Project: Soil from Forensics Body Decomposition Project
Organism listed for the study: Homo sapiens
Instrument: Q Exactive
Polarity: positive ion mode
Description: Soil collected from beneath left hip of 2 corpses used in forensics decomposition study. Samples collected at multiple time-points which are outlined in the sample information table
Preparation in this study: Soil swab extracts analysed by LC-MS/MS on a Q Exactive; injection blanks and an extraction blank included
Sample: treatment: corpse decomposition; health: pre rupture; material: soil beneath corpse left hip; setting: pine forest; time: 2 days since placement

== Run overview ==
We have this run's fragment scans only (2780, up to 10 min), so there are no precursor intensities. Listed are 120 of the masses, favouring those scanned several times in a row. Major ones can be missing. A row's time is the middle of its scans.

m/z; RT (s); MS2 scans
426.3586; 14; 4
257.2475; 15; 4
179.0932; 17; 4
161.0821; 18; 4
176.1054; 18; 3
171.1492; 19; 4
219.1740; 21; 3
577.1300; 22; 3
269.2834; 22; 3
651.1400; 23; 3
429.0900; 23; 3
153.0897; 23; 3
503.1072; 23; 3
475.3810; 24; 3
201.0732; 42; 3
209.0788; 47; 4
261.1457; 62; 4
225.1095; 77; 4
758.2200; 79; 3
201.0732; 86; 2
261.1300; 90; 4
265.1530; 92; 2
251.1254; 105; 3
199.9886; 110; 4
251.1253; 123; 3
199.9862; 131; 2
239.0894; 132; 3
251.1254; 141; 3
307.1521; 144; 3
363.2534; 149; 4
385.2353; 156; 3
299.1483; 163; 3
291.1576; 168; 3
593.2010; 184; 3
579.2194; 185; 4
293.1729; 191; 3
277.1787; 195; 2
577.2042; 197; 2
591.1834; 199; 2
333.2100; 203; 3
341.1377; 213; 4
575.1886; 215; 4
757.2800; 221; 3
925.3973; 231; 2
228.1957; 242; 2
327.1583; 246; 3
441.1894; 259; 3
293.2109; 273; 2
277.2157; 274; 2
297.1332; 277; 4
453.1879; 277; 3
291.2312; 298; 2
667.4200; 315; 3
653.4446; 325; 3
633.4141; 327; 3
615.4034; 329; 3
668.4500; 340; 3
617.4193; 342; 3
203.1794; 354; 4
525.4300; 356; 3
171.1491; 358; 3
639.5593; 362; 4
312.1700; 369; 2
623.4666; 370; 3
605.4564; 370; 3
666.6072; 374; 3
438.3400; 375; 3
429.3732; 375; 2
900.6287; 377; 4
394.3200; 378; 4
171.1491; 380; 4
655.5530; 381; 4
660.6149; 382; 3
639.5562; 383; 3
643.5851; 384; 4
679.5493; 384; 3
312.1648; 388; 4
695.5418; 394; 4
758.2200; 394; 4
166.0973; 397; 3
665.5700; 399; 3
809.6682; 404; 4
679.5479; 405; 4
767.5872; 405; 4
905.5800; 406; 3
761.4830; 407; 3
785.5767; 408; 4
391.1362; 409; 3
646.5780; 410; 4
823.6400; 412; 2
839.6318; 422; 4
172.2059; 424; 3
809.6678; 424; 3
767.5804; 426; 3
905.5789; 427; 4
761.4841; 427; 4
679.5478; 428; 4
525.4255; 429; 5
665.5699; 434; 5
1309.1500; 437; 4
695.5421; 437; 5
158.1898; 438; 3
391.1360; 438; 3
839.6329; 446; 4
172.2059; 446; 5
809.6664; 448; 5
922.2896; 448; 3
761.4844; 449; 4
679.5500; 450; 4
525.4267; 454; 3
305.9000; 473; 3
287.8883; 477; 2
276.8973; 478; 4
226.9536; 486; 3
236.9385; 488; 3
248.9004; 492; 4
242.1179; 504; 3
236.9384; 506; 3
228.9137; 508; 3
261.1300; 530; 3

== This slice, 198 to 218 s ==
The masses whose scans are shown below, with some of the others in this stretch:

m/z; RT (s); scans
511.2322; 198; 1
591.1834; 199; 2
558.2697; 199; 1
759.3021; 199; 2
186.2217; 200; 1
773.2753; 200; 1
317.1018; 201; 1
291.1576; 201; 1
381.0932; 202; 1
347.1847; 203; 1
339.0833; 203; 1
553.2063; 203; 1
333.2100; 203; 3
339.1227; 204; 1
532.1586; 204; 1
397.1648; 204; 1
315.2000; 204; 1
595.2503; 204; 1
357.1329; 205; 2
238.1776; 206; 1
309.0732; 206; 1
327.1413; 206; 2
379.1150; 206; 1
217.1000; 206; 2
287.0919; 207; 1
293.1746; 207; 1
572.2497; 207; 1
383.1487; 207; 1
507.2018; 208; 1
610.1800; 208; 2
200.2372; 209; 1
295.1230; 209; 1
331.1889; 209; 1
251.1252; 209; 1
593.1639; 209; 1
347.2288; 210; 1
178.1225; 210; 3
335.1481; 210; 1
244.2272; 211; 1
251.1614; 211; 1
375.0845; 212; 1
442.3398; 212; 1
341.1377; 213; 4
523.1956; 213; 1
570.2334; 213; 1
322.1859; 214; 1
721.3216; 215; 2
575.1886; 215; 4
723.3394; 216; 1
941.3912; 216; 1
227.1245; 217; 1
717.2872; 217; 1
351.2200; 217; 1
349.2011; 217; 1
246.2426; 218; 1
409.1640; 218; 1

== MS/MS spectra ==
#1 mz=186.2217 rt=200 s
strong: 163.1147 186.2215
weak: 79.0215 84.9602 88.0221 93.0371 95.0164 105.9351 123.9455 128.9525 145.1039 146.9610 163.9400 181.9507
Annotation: Tentative composition C12H28N+. The call may need more than this one scan.

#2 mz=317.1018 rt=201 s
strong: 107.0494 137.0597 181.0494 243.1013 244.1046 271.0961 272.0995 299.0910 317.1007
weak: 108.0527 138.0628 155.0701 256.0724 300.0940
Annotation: Ion C17H17O6+, likely [M+H]+ of C17H16O6; structure open.
Structure candidates for C17H16O6 [M+H]+, most likely first:
- 6-Methyl-7-O-methylaromadendrin, COc1cc2c(c(O)c1C)C(=O)C(O)C(c1ccc(O)cc1)O2: 0.06
- COc1cc(OC)c2c(c1)OC(O)(Cc1ccc(O)cc1)C2=O (in silico): 0.05
- UNII-2NV2ISC8M2, COc1cc(OC)c2c(c1)OC(c1ccc(O)cc1)C(O)C2=O: 0.03
- something else: 0.86

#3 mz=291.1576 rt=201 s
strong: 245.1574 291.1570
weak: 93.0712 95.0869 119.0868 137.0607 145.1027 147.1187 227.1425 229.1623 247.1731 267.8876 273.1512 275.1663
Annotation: Losses from the precursor: CH2O2 + H2O to 227.1425. Formula: undetermined. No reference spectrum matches.

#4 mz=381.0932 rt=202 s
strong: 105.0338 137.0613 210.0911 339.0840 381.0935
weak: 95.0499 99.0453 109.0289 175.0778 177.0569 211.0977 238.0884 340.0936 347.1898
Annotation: Losses from the precursor: C2H2O to 339.0840. Tentative composition C19H18NaO7+. A better scan would help confirm this.

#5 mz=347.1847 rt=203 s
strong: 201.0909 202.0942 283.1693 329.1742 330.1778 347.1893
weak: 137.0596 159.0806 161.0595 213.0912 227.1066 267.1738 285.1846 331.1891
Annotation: Ion formula C20H27O5+; adduct and structure open.

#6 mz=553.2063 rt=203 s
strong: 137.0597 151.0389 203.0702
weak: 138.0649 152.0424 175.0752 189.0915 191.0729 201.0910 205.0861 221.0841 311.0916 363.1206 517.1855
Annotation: Ion C30H33O10+, likely [M+H]+ of C30H32O10; structure open.

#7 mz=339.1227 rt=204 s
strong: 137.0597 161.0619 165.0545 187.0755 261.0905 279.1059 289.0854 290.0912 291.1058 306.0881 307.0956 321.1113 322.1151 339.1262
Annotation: Ion formula C20H19O5+; adduct and structure open.

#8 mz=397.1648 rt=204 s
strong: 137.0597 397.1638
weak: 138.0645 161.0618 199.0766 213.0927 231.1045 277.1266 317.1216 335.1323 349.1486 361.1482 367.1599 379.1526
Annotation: Tentative composition C23H25O6+.

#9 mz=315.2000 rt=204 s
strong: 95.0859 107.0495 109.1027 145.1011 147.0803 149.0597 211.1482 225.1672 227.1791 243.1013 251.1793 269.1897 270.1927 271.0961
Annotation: Low-mass fragments fit 107.0495 C7H7O+, 95.0859 C7H11+. Formula: undetermined. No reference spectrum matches.

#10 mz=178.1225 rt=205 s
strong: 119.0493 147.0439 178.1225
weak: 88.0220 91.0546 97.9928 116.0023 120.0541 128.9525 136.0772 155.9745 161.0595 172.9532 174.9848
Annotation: Ion formula C11H16NO+; adduct and structure open.

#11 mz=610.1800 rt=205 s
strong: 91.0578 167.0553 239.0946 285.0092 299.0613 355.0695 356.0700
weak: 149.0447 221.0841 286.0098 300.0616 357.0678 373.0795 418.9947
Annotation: Reads as siloxane background ion.

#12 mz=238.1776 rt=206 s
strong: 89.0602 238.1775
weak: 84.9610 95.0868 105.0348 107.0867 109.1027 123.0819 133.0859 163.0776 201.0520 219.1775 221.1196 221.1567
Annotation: Ion formula C12H25NNaO2+; adduct and structure open. Another ion of the same compound would help confirm this.

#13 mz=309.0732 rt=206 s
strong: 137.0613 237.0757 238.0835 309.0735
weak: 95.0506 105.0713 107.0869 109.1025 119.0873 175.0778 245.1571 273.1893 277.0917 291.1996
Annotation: Tentative composition C16H14NaO5+. A better scan would help confirm this.

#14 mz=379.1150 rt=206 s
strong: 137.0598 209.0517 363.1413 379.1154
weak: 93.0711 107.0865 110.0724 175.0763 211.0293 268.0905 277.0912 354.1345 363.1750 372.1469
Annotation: Ion formula C20H20NaO6+; adduct and structure open. Another ion of the same compound would help confirm this.

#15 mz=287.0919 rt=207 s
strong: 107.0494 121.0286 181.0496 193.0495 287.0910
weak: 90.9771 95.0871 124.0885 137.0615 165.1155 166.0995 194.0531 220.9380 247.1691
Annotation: Ion C16H15O5+, likely [M+H]+ of C16H14O5; structure open.

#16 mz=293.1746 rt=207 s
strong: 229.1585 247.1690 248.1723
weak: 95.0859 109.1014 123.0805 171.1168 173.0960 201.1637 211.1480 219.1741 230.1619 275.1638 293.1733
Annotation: Level 3: related to the [M+H]+ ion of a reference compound, CC(C(=O)O)=C1CCC2(C)CCC(O)C(C)C2C1=O, with +C2H2 (+26.0157 Da). Likely C17H24O4, observed as [M+H]+. The formula is firmer than the structure.

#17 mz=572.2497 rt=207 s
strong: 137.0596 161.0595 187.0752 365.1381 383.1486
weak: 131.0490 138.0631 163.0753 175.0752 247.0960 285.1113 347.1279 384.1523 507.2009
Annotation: Ion C30H38NO10+, likely [M+NH4]+ of C30H34O10; structure open.

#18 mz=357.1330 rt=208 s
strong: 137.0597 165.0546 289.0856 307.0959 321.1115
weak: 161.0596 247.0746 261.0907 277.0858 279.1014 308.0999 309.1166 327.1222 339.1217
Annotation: Losses from the precursor: 2 H2O to 321.1115. [M+H]+ of C20H20O6; a weak lead is Balanophonin, COc1cc(C2Oc3c(OC)cc(C=CC=O)cc3C2CO)ccc1O or something close to it.
Structure candidates for C20H20O6 [M+H]+, most likely first:
- Balanophonin, COc1cc(C2Oc3c(OC)cc(C=CC=O)cc3C2CO)ccc1O: 0.43
- COc1cc2c(cc1O)-c1c(OC)cc(C=CC=O)cc1C(CO)C2O: 0.04
- something else: 0.53

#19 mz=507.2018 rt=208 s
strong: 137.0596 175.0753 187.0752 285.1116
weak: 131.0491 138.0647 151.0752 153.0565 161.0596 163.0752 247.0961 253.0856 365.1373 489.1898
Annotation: Ion C29H31O8+, likely [M+H]+ of C29H30O8; structure open.

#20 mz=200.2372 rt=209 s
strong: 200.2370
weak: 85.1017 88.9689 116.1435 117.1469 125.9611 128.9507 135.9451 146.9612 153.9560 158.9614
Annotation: Ion formula C13H30N+; adduct and structure open. A better scan would help confirm this.

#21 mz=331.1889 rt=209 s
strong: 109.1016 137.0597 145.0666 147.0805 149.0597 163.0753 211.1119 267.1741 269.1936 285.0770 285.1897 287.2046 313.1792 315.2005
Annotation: Losses from the precursor: H2O to 313.1792, CH2O2 + H2O to 267.1741. Low-mass fragments fit 109.1016 C8H13+. Candidate ion formulas, none certain: C20H27O4+, score 0.74. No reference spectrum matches.

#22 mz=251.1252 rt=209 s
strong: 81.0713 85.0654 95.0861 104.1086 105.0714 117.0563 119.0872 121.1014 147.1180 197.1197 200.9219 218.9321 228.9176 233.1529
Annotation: Low-mass fragments fit 121.1014 C9H13+, 95.0861 C7H11+, 85.0654 C5H9O+. Formula: undetermined. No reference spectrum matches.

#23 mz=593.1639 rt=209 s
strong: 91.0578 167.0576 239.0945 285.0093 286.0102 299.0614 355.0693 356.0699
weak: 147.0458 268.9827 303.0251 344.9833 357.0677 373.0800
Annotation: Reads as siloxane background ion.

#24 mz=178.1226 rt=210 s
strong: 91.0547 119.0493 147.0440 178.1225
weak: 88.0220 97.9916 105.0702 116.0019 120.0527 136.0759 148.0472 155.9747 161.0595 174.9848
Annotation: Losses from the precursor: C3H9N to 119.0493. Ion formula C11H16NO+; adduct and structure open.

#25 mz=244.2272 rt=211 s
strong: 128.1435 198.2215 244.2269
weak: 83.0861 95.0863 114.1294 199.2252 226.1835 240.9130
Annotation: Losses from the precursor: CH2O2 to 198.2215. Ion C14H30NO2+, likely [M+H]+ of C14H29NO2; structure open.
Structure candidates for C14H29NO2 [M+H]+, most likely first:
- CCCCCCCCNC(C(=O)O)C(C)CC: 0.24
- 2-Amino-tetradecanoic acid, CCCCCCCCCCCCC(N)C(=O)O: 0.05
- CCCCCCNC(CCCCCC)C(=O)O (in silico): 0.03
- CCCCCCCNC(CCCCC)C(=O)O (in silico): 0.03
- something else: 0.65

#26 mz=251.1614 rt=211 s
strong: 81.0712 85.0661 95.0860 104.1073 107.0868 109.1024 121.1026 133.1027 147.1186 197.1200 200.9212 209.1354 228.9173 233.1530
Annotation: Low-mass fragments fit 104.1073 C5H14NO+, 95.0860 C7H11+. Formula: undetermined. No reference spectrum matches.

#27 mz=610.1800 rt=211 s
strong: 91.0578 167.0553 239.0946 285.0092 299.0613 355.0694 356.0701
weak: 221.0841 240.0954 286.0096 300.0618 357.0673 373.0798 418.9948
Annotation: Reads as siloxane background ion.

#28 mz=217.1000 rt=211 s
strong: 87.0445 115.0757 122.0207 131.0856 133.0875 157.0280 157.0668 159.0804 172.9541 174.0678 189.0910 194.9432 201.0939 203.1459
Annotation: Low-mass fragments fit 115.0757 C6H11O2+, 87.0445 C4H7O2+. Formula: undetermined. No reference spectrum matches.

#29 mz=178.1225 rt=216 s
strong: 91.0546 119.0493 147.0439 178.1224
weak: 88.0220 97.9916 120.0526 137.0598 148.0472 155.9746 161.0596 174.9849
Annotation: Losses from the precursor: C3H9N to 119.0493. Ion formula C11H16NO+; adduct and structure open.

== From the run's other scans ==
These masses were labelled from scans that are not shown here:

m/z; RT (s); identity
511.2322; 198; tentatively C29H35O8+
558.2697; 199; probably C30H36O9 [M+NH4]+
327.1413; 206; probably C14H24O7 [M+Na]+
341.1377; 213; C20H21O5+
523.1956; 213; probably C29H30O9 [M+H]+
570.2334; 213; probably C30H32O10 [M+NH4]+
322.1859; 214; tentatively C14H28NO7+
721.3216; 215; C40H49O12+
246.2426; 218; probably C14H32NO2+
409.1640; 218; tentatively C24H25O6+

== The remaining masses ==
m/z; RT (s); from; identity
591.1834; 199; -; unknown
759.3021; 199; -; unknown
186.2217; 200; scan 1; tentatively C12H28N+
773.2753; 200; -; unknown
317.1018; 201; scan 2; probably C17H16O6 [M+H]+
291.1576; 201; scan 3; unknown
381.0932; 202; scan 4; tentatively C19H18NaO7+
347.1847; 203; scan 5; C20H27O5+
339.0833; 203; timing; probably [M+Na]+ of the molecule that gives 317.1018 (C17H16O6)
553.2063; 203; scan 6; probably C30H32O10 [M+H]+
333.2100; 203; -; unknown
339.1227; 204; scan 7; C20H19O5+
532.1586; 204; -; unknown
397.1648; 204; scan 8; tentatively C23H25O6+
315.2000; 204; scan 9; unknown
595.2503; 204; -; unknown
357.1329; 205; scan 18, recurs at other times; tentatively Balanophonin or an isomer, C20H20O6 [M+H]+ (perhaps background, or a peak's tail)
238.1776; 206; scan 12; probably C12H25NNaO2+
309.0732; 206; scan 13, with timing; probably [M+Na]+ of the molecule that gives 287.0919 (C16H14O5)
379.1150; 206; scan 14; probably C20H20NaO6+
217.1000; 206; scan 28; unknown
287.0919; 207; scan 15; probably C16H14O5 [M+H]+
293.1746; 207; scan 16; probably C17H24O4 [M+H]+
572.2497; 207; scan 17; probably C30H34O10 [M+NH4]+
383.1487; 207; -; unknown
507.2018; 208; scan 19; probably C29H30O8 [M+H]+
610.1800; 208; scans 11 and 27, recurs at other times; probably a siloxane background ion (perhaps background, or a peak's tail)
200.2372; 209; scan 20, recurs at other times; probably C13H30N+ (perhaps background, or a peak's tail)
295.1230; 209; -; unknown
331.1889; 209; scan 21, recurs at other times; unknown (perhaps background, or a peak's tail)
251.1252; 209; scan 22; unknown
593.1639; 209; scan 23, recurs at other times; probably a siloxane background ion (perhaps background, or a peak's tail)
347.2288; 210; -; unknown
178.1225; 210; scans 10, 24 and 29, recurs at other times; C11H16NO+ (perhaps background, or a peak's tail)
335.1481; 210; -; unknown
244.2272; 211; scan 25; probably C14H29NO2 [M+H]+
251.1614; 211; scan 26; unknown
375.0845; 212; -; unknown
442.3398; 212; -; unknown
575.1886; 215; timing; probably [M+Na]+ of the molecule that gives 570.2334 (C30H32O10)
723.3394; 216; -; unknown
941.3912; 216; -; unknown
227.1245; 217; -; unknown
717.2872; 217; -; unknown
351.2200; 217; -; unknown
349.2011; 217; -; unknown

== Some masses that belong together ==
- At 201 s, 2 masses probably come from one molecule, C17H16O6: 317.1018 [M+H]+ and 339.0833 [M+Na]+.
- At 207 s, 2 masses probably come from one molecule, C16H14O5: 287.0919 [M+H]+ and 309.0732 [M+Na]+.
- At 213 s, 2 masses probably come from one molecule, C30H32O10: 570.2334 [M+NH4]+ and 575.1886 [M+Na]+.